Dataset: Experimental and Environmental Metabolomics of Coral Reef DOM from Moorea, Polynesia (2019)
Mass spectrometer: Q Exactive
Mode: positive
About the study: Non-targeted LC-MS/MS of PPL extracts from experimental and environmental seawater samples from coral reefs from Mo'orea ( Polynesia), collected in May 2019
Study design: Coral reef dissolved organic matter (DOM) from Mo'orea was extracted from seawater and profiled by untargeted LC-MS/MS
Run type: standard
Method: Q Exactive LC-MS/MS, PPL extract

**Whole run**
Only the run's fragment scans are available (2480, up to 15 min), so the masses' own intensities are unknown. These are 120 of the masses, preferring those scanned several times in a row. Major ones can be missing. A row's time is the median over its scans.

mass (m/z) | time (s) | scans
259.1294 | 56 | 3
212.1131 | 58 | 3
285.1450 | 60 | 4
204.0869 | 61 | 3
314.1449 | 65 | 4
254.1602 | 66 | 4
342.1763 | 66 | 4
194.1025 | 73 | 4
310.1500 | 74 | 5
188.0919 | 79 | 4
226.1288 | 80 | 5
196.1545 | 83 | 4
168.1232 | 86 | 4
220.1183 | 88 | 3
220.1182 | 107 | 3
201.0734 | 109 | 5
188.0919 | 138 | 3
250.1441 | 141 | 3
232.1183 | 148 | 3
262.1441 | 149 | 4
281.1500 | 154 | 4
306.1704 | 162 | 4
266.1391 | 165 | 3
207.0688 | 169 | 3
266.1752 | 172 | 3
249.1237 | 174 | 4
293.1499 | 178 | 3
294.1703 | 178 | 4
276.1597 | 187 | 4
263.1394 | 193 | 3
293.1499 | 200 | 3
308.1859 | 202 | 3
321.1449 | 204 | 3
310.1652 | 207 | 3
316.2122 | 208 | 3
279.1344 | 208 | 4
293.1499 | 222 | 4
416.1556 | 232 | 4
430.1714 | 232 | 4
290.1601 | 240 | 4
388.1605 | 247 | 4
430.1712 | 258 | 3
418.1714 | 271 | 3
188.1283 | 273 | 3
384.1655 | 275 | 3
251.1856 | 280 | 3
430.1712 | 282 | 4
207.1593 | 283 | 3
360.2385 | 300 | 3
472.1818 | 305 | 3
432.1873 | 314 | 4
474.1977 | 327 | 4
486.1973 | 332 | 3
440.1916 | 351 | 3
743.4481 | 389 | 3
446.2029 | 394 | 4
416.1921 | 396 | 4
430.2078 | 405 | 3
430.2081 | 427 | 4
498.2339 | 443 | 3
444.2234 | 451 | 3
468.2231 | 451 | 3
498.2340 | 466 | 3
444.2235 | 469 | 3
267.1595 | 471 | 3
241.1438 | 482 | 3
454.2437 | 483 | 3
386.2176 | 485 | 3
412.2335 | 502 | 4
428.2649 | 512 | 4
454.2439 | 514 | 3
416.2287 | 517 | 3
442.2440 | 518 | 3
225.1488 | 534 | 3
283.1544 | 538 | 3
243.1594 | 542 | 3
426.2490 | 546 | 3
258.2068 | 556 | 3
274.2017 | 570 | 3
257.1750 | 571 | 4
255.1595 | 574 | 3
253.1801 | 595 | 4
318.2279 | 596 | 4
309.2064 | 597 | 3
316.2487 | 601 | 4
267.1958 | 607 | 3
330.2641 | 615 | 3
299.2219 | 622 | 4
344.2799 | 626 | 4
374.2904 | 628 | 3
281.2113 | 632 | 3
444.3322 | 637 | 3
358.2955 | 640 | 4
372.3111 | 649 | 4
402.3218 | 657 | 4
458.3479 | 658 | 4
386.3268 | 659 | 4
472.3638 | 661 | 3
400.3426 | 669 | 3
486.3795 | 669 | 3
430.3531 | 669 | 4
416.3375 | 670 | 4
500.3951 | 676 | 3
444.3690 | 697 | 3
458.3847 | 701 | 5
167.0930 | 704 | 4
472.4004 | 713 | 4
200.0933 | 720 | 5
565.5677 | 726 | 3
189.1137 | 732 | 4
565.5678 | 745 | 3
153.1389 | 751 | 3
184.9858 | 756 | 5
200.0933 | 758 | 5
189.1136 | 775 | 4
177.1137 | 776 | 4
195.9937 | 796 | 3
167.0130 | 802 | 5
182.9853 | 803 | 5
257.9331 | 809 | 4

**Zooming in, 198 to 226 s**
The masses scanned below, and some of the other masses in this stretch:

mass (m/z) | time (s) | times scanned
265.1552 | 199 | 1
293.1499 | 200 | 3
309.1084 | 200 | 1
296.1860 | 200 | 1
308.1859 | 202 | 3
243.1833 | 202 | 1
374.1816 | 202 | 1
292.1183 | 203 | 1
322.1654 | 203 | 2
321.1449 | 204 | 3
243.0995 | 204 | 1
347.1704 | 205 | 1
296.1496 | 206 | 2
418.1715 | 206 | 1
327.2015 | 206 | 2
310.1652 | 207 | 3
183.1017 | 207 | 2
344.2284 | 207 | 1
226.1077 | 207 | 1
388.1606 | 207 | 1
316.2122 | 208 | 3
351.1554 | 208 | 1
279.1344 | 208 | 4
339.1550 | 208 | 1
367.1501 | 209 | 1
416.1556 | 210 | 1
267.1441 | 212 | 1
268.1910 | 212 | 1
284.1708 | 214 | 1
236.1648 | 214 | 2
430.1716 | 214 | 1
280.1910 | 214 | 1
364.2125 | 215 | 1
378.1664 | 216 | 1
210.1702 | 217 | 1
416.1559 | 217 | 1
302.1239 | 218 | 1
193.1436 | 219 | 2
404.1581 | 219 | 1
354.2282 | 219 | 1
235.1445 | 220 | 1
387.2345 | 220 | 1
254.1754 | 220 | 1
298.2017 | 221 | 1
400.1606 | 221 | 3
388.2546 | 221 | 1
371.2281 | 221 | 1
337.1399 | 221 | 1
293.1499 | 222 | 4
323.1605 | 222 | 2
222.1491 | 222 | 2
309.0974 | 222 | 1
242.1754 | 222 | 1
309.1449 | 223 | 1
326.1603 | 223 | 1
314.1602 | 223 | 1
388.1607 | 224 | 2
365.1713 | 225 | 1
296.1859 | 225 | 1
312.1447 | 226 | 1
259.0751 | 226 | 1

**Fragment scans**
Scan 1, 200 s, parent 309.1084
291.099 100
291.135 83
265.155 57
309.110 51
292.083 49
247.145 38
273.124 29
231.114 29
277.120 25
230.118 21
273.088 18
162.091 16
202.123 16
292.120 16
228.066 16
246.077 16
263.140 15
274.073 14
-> Ion formula probably C14H17N2O6+.

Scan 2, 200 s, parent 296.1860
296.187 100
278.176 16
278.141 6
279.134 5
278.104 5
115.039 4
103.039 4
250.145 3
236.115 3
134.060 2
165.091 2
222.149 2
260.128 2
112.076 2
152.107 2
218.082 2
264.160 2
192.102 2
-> Likely formula C16H25NO4 ([M+H]+, ion C16H26NO4+). (p = 0.71).
Assigned peaks:
- m/z 103.039 C4H7O3+
- m/z 112.076 C6H10NO+
- m/z 115.039 C5H7O3+
- m/z 134.060 C8H8NO+
- m/z 152.107 C9H14NO+
- m/z 165.091 C10H13O2+
- m/z 192.102 C11H14NO2+
- m/z 222.149 C13H20NO2+
- m/z 250.145 C14H20NO3+
- m/z 264.160 C15H22NO3+
- m/z 278.176 C16H24NO3+
- m/z 296.187 C16H26NO4+ (precursor)

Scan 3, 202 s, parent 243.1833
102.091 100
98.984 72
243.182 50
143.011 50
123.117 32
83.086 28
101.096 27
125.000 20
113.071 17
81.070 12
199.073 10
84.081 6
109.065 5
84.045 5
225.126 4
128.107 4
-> By mass alone: 123.117 C9H15+, 113.071 C5H9N2O+, 102.091 C5H12NO+, 84.081 C5H10N+, 83.086 C6H11+, 81.070 C6H9+. No confident formula. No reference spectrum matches.

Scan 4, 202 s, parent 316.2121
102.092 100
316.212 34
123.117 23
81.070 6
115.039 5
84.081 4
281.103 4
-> Likely formula C16H29NO5 ([M+H]+, ion C16H30NO5+). (p = 0.88).
Assigned peaks:
- m/z 81.070 C6H9+
- m/z 84.081 C5H10N+
- m/z 102.092 C5H12NO+
- m/z 115.039 C5H7O3+
- m/z 123.117 C9H15+
- m/z 316.212 C16H30NO5+ (precursor)

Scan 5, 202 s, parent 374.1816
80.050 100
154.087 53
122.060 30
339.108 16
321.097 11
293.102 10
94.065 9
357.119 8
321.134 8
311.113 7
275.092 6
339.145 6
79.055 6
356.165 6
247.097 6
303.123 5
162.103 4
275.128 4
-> Composition C17H28NO8+; not identified further. This scan alone may not settle the call. (p = 0.95).
Assigned peaks:
- m/z 79.055 C6H7+
- m/z 154.087 C8H12NO2+
- m/z 247.097 C14H15O4+
- m/z 275.092 C15H15O5+
- m/z 275.128 C16H19O4+
- m/z 293.102 C15H17O6+
- m/z 303.123 C17H19O5+
- m/z 311.113 C15H19O7+
- m/z 321.134 C17H21O6+
- m/z 339.145 C17H23O7+

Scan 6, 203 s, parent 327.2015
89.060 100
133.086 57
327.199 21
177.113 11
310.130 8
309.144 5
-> [M+H]+ of C14H30O8; a weak lead is heptaethylene glycol, OCCOCCOCCOCCOCCOCCOCCO or something close to it. (p = 0.68).
Assigned peaks:
- m/z 89.060 C4H9O2+
- m/z 133.086 C6H13O3+
- m/z 177.113 C8H17O4+
- m/z 327.199 C14H31O8+ (precursor)
Ranked candidates for C14H30O8 [M+H]+:
- heptaethylene glycol, OCCOCCOCCOCCOCCOCCOCCO (0.14)
- other (0.86)

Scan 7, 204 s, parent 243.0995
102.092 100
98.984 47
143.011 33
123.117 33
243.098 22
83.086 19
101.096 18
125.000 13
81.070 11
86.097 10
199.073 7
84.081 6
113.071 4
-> Composition C8H20O6P+; not identified further. (p = 0.97). Class: Organic phosphoric acids and derivatives. This scan alone may not settle the call.
Assigned peaks:
- m/z 81.070 C6H9+
- m/z 83.086 C6H11+
- m/z 98.984 H4O4P+
- m/z 101.096 C6H13O+
- m/z 125.000 C2H6O4P+
- m/z 143.011 C2H8O5P+
- m/z 199.073 C6H16O5P+
- m/z 243.098 C8H20O6P+ (precursor)

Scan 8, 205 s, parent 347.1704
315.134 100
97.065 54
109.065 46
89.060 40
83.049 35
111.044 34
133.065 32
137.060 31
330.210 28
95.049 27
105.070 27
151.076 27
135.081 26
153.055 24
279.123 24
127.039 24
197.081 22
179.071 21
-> By mass alone: 153.055 C8H9O3+, 151.076 C9H11O2+, 137.060 C8H9O2+, 135.081 C9H11O+, 127.039 C6H7O3+, 111.044 C6H7O2+, 109.065 C7H9O+, 105.070 C8H9+, 97.065 C6H9O+, 95.049 C6H7O+, 89.060 C4H9O2+, 83.049 C5H7O+. Possible markers: 89.060 (polyethylene glycol unit). No confident formula. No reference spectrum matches.

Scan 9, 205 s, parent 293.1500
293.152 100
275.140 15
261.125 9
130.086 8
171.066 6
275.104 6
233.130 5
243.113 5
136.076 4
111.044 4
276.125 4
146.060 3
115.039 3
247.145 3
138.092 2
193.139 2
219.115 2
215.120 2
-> Precursor loses H2O to 275.140, CH4O to 261.125, CH2O2 to 247.145, C2H4O2 to 233.130. By mass alone: 171.066 C8H11O4+, 138.092 C8H12NO+, 136.076 C8H10NO+, 130.086 C6H12NO2+, 115.039 C5H7O3+, 111.044 C6H7O2+. Possible markers: 136.076 (tyrosine immonium). No confident formula. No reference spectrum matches.

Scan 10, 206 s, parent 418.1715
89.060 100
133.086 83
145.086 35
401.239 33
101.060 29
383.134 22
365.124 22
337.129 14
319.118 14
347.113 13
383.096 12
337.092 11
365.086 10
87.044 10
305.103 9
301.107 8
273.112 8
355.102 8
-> Likely formula C18H24O10 ([M+NH4]+, ion C18H28NO10+). (p = 0.87).
Assigned peaks:
- m/z 87.044 C4H7O2+
- m/z 89.060 C4H9O2+
- m/z 101.060 C5H9O2+
- m/z 133.086 C6H13O3+
- m/z 145.086 C7H13O3+
- m/z 273.112 C16H17O4+
- m/z 301.107 C17H17O5+
- m/z 305.103 C16H17O6+
- m/z 319.118 C17H19O6+
- m/z 337.092 C16H17O8+
- m/z 337.129 C17H21O7+
- m/z 347.113 C18H19O7+
- m/z 355.102 C16H19O9+
- m/z 365.124 C18H21O8+
- m/z 383.134 C18H23O9+

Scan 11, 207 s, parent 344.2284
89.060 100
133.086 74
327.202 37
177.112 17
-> Comes out with scan 6, and together they fit one molecule, C14H30O8, as [M+H]+ there and [M+NH4]+ here. C14H30O8, seen as [M+NH4]+; assigned to heptaethylene glycol, OCCOCCOCCOCCOCCOCCOCCO. (p = 0.96). Class: Organooxygen compounds.
Assigned peaks:
- m/z 89.060 C4H9O2+ (piece *CCOCCO)
- m/z 133.086 C6H13O3+ (piece *CCOCCOCCO)
- m/z 177.112 C8H17O4+ (piece *CCOCCOCCOCCO)
- m/z 327.202 C14H31O8+
Ranked candidates for C14H30O8 [M+NH4]+:
- heptaethylene glycol, OCCOCCOCCOCCOCCOCCOCCO (0.96)
- other (0.04)

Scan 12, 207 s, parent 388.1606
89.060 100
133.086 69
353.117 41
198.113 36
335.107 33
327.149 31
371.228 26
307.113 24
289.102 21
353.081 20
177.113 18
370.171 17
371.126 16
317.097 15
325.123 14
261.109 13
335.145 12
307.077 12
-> Composition C17H26NO9+; not identified further. This scan alone may not settle the call. Much of the strong signal is not assigned to this ion.

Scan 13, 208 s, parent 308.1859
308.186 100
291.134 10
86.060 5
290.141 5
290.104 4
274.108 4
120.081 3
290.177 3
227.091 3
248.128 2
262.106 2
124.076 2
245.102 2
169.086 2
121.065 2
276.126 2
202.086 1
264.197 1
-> Ion formula probably C17H26NO4+.

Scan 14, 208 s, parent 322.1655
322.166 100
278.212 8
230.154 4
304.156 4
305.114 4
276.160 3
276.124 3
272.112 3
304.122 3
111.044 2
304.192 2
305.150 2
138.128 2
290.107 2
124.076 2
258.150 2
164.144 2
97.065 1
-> Ion formula probably C17H24NO5+. (p = 0.72).
Assigned peaks:
- m/z 97.065 C6H9O+
- m/z 111.044 C6H7O2+
- m/z 124.076 C7H10NO+
- m/z 138.128 C9H16N+
- m/z 164.144 C11H18N+
- m/z 230.154 C15H20NO+
- m/z 258.150 C16H20NO2+
- m/z 276.124 C15H18NO4+
- m/z 276.160 C16H22NO3+
- m/z 304.156 C17H22NO4+
- m/z 322.166 C17H24NO5+ (precursor)

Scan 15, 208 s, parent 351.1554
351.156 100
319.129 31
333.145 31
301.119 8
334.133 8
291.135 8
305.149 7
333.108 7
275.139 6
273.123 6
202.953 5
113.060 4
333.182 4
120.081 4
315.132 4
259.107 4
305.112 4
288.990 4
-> Ion formula probably C17H23N2O6+. (p = 0.85).
Assigned peaks:
- m/z 113.060 C6H9O2+
- m/z 120.081 C8H10N+
- m/z 273.123 C15H17N2O3+
- m/z 275.139 C15H19N2O3+
- m/z 291.135 C15H19N2O4+
- m/z 301.119 C16H17N2O4+
- m/z 305.149 C16H21N2O4+
- m/z 319.129 C16H19N2O5+
- m/z 333.145 C17H21N2O5+
- m/z 351.156 C17H23N2O6+ (precursor)

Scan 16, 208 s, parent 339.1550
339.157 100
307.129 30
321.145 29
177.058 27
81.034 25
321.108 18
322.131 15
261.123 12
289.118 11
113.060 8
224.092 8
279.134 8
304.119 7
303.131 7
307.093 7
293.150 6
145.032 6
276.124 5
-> Ion formula probably C16H23N2O6+. (p = 0.84).
Assigned peaks:
- m/z 81.034 C5H5O+
- m/z 113.060 C6H9O2+
- m/z 177.058 C13H7N+•
- m/z 224.092 C11H14NO4+
- m/z 261.123 C14H17N2O3+
- m/z 276.124 C15H18NO4+
- m/z 279.134 C14H19N2O4+
- m/z 289.118 C15H17N2O4+
- m/z 293.150 C15H21N2O4+
- m/z 304.119 C16H18NO5+
- m/z 307.129 C15H19N2O5+
- m/z 321.145 C16H21N2O5+
- m/z 339.157 C16H23N2O6+ (precursor)

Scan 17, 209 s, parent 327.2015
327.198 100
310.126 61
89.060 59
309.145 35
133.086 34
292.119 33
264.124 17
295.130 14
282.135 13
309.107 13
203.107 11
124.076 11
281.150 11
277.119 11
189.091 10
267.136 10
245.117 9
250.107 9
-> Elutes with scan 11, and together they fit one molecule, C14H30O8, as [M+NH4]+ there and [M+H]+ here. From this scan alone: By mass alone: 133.086 C6H13O3+, 124.076 C7H10NO+, 89.060 C4H9O2+. Possible markers: 133.086 (polyethylene glycol unit), 89.060 (polyethylene glycol unit). No confident formula. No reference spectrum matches.

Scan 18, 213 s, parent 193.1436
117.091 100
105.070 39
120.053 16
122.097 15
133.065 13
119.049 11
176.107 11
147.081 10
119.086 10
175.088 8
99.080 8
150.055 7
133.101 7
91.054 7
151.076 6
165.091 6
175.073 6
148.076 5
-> Likely formula C9H20O4 ([M+H]+, ion C9H21O4+). (p = 0.79).
Assigned peaks:
- m/z 91.054 C7H7+
- m/z 99.080 C6H11O+
- m/z 105.070 C8H9+
- m/z 117.091 C6H13O2+

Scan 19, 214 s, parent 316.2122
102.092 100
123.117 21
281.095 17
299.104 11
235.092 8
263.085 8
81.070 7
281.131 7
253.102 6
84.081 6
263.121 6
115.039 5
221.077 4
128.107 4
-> Likely formula C16H29NO5 ([M+H]+, ion C16H30NO5+). (p = 0.82).
Assigned peaks:
- m/z 81.070 C6H9+
- m/z 84.081 C5H10N+
- m/z 102.092 C5H12NO+
- m/z 115.039 C5H7O3+
- m/z 123.117 C9H15+
- m/z 128.107 C7H14NO+
Ranked candidates for C16H29NO5 [M+H]+:
- COC(=O)CCC(=O)OCCN1C(C)(C)CC(O)CC1(C)C (0.08)
- C=C(CC(=O)OC)OOCCN1C(C)(C)CC(O)CC1(C)C (0.03)
- other (0.89)

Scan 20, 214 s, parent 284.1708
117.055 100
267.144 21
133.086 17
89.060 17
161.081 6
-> [M+NH4]+ of C11H22O7; best candidate, uncertain: COC(=O)COCCOCCOCCOCCO. (p = 0.69).
Assigned peaks:
- m/z 89.060 C4H9O2+
- m/z 117.055 C5H9O3+
- m/z 133.086 C6H13O3+
- m/z 267.144 C11H23O7+
Ranked candidates for C11H22O7 [M+NH4]+:
- COC(=O)COCCOCCOCCOCCO (0.69)
- other (0.31)

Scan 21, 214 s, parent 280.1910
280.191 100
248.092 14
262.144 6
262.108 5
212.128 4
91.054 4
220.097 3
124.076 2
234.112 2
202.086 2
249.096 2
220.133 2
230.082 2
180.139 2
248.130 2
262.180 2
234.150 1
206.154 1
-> Ion formula probably C16H26NO3+. This scan alone may not settle the call.

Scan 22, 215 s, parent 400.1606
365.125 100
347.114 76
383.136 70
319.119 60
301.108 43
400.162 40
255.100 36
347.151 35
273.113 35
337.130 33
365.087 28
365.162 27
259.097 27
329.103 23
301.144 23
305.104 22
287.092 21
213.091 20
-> Likely formula C18H22O9 ([M+NH4]+, ion C18H26NO9+). (p = 0.97).
Assigned peaks:
- m/z 213.091 C14H13O2+
- m/z 259.097 C15H15O4+
- m/z 273.113 C16H17O4+
- m/z 287.092 C16H15O5+
- m/z 301.108 C17H17O5+
- m/z 319.119 C17H19O6+
- m/z 329.103 C18H17O6+
- m/z 347.114 C18H19O7+
- m/z 400.162 C18H26NO9+ (precursor)

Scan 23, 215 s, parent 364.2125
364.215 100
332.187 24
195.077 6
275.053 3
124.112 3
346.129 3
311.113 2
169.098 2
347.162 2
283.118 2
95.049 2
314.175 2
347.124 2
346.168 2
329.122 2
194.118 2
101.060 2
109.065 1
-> Likely formula C20H29NO5 ([M+H]+, ion C20H30NO5+). (p = 0.80).
Assigned peaks:
- m/z 95.049 C6H7O+
- m/z 101.060 C5H9O2+
- m/z 109.065 C7H9O+
- m/z 124.112 C8H14N+
- m/z 194.118 C11H16NO2+
- m/z 314.175 C19H24NO3+
- m/z 332.187 C19H26NO4+
- m/z 364.215 C20H30NO5+ (precursor)

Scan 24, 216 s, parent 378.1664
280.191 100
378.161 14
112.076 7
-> Ion formula probably C18H24N3O6+. Another ion of the same compound would help confirm this. Much of the strong signal is not assigned to this ion.

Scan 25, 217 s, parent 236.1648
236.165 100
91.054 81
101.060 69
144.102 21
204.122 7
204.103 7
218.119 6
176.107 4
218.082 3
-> Composition C14H22NO2+; not identified further. (p = 0.99).
Assigned peaks:
- m/z 91.054 C7H7+
- m/z 101.060 C5H9O2+
- m/z 144.102 C7H14NO2+
- m/z 176.107 C11H14NO+
- m/z 236.165 C14H22NO2+ (precursor)
Ranked candidates:
- benzyl-(4-methoxy-4-oxobutyl)-dimethylazanium, COC(=O)CCC[N+](C)(C)Cc1ccccc1 as [M]+ (0.24)
- 5-(1-phenylpropan-2-ylamino)pentanoic acid, CC(Cc1ccccc1)NCCCCC(=O)O as [M+H]+ (0.05)
- other (0.71)

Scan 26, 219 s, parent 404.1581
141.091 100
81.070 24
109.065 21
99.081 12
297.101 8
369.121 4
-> By mass alone: 141.091 C8H13O2+, 109.065 C7H9O+, 99.081 C6H11O+, 81.070 C6H9+. No confident formula. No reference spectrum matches.

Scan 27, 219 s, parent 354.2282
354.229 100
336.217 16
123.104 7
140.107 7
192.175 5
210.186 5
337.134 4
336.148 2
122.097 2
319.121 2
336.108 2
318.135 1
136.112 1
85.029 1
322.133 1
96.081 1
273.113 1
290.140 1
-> Ion formula probably C19H32NO5+. (p = 0.75).
Assigned peaks:
- m/z 85.029 C4H5O2+
- m/z 96.081 C6H10N+
- m/z 122.097 C8H12N+
- m/z 136.112 C9H14N+
- m/z 140.107 C8H14NO+
- m/z 192.175 C13H22N+
- m/z 210.186 C13H24NO+
- m/z 336.217 C19H30NO4+
- m/z 354.229 C19H32NO5+ (precursor)

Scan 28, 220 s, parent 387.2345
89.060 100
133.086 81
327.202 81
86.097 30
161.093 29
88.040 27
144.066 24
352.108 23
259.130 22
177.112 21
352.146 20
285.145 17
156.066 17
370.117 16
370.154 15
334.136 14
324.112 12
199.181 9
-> Likely formula C15H31NO9 ([M+NH4]+, ion C15H35N2O9+). This scan alone may not settle the call. (p = 0.77).
Assigned peaks:
- m/z 86.097 C5H12N+
- m/z 88.040 C3H6NO2+
- m/z 89.060 C4H9O2+
- m/z 133.086 C6H13O3+
- m/z 144.066 C6H10NO3+
- m/z 156.066 C7H10NO3+
- m/z 161.093 C6H13N2O3+
- m/z 177.112 C8H17O4+
- m/z 199.181 C11H23N2O+
- m/z 285.145 C13H21N2O5+
- m/z 327.202 C14H31O8+
Ranked candidates for C15H31NO9 [M+NH4]+:
- NC(=O)OCCOCCOCCOCCOCCOCCOCCO (in silico) (0.15)
- other (0.85)

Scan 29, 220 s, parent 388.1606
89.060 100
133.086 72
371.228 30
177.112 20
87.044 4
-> Likely formula C17H22O9 ([M+NH4]+, ion C17H26NO9+). (p = 0.87).
Assigned peaks:
- m/z 87.044 C4H7O2+
- m/z 89.060 C4H9O2+
- m/z 133.086 C6H13O3+
- m/z 177.112 C8H17O4+

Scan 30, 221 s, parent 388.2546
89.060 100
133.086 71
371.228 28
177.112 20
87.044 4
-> C16H34O9, seen as [M+NH4]+; assigned to Octaethylene glycol, OCCOCCOCCOCCOCCOCCOCCOCCO. (p = 0.91). Class: Organooxygen compounds.
Assigned peaks:
- m/z 87.044 C4H7O2+
- m/z 89.060 C4H9O2+ (piece *CCOCCO)
- m/z 133.086 C6H13O3+ (piece *CCOCCOCCO)
- m/z 177.112 C8H17O4+ (piece *CCOCCOCCOCCO)
- m/z 371.228 C16H35O9+
Ranked candidates for C16H34O9 [M+NH4]+:
- Octaethylene glycol, OCCOCCOCCOCCOCCOCCOCCOCCO (0.91)
- other (0.09)

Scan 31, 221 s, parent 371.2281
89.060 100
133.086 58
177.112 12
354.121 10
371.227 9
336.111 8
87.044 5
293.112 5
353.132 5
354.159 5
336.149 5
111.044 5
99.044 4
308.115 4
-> Elutes with scan 30, and the two masses fit one molecule, C16H34O9, as [M+NH4]+ there and [M+H]+ here. [M+H]+ of C16H34O9; best candidate, uncertain: Octaethylene glycol, OCCOCCOCCOCCOCCOCCOCCOCCO. (p = 0.64).
Assigned peaks:
- m/z 87.044 C4H7O2+
- m/z 89.060 C4H9O2+
- m/z 99.044 C5H7O2+
- m/z 111.044 C6H7O2+
- m/z 133.086 C6H13O3+
- m/z 177.112 C8H17O4+
- m/z 371.227 C16H35O9+ (precursor)
Ranked candidates for C16H34O9 [M+H]+:
- Octaethylene glycol, OCCOCCOCCOCCOCCOCCOCCOCCO (0.64)
- other (0.36)

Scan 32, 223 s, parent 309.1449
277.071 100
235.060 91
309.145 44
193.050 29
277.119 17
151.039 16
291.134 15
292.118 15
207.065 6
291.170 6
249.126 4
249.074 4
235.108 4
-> Composition C15H21N2O5+; not identified further. This scan alone may not settle the call. (p = 0.93).
Assigned peaks:
- m/z 151.039 C8H7O3+
- m/z 193.050 C10H9O4+
- m/z 207.065 C11H11O4+
- m/z 235.060 C12H11O5+
- m/z 235.108 C12H15N2O3+
- m/z 277.119 C14H17N2O4+
- m/z 291.134 C15H19N2O4+
- m/z 292.118 C15H18NO5+
- m/z 309.145 C15H21N2O5+ (precursor)

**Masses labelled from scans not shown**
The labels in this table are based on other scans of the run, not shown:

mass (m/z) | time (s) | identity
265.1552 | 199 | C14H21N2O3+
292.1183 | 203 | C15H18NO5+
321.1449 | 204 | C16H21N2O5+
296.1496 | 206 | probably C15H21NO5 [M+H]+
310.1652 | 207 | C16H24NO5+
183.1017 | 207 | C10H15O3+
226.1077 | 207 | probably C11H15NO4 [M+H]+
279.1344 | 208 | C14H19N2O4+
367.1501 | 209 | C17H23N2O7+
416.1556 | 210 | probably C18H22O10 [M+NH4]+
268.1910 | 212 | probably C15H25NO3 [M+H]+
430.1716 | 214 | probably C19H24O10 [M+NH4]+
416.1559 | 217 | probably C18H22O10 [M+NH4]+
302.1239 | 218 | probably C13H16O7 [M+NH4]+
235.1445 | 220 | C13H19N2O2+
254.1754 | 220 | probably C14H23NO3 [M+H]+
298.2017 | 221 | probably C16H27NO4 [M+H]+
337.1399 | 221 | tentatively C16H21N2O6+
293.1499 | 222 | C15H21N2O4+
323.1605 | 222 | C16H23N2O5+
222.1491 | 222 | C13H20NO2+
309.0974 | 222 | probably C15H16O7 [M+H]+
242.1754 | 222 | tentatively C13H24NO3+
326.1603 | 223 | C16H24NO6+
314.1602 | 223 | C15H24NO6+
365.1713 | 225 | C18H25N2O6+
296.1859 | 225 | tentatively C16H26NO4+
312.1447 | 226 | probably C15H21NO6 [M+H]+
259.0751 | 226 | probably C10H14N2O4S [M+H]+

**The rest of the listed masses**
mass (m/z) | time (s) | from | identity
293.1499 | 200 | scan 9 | unknown
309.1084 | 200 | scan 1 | tentatively C14H17N2O6+
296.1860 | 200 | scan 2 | probably C16H25NO4 [M+H]+
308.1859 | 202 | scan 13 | tentatively C17H26NO4+
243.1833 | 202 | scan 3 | unknown
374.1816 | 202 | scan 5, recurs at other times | probably C17H28NO8+ (perhaps background, or a peak's tail)
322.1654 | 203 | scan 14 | tentatively C17H24NO5+
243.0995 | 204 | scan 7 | probably C8H20O6P+
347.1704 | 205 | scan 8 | unknown
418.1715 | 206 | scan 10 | probably C18H24O10 [M+NH4]+
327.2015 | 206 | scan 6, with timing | probably [M+H]+ of the molecule that gives 344.2284 (heptaethylene glycol), usually a lab contaminant
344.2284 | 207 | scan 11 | heptaethylene glycol, C14H30O8 [M+NH4]+, usually a lab contaminant
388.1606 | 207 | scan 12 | probably C17H26NO9+ (the spectrum may be mixed)
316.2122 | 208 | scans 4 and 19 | probably C16H29NO5 [M+H]+
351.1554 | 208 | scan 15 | tentatively C17H23N2O6+
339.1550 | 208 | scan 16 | tentatively C16H23N2O6+
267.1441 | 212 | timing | probably [M+H]+ of the molecule that gives 284.1708 (tentatively COC(=O)COCCOCCOCCOCCO), usually a lab contaminant
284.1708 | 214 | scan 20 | tentatively COC(=O)COCCOCCOCCOCCO, C11H22O7 [M+NH4]+, usually a lab contaminant
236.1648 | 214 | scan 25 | C14H22NO2+
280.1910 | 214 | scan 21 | tentatively C16H26NO3+
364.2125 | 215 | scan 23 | probably C20H29NO5 [M+H]+
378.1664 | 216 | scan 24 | tentatively C18H24N3O6+ (the spectrum may be mixed)
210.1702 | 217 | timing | probably [M+NH4]+ of the molecule that gives 193.1436 (C9H20O4)
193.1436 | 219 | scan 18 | probably C9H20O4 [M+H]+
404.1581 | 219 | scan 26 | unknown
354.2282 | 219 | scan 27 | tentatively C19H32NO5+
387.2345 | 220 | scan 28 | probably C15H31NO9 [M+NH4]+
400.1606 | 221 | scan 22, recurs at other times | probably C18H22O9 [M+NH4]+ (perhaps background, or a peak's tail)
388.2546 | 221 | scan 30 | Octaethylene glycol, C16H34O9 [M+NH4]+, usually a lab contaminant
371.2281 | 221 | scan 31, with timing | probably [M+H]+ of the molecule that gives 388.2546 (Octaethylene glycol), usually a lab contaminant
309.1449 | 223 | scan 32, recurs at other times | probably C15H21N2O5+ (perhaps background, or a peak's tail)
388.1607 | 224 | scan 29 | probably C17H22O9 [M+NH4]+

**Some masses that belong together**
- At 207 s, 2 masses probably come from one molecule, heptaethylene glycol (C14H30O8), usually a lab contaminant: 344.2284 [M+NH4]+ and 327.2015 [M+H]+.
- At 214 s, 2 masses probably come from one molecule, tentatively COC(=O)COCCOCCOCCOCCO (C11H22O7), usually a lab contaminant: 284.1708 [M+NH4]+ and 267.1441 [M+H]+.
- At 219 s, 2 masses probably come from one molecule, C9H20O4: 193.1436 [M+H]+ and 210.1702 [M+NH4]+.
- At 221 s, 2 masses probably come from one molecule, Octaethylene glycol (C16H34O9), usually a lab contaminant: 388.2546 [M+NH4]+ and 371.2281 [M+H]+.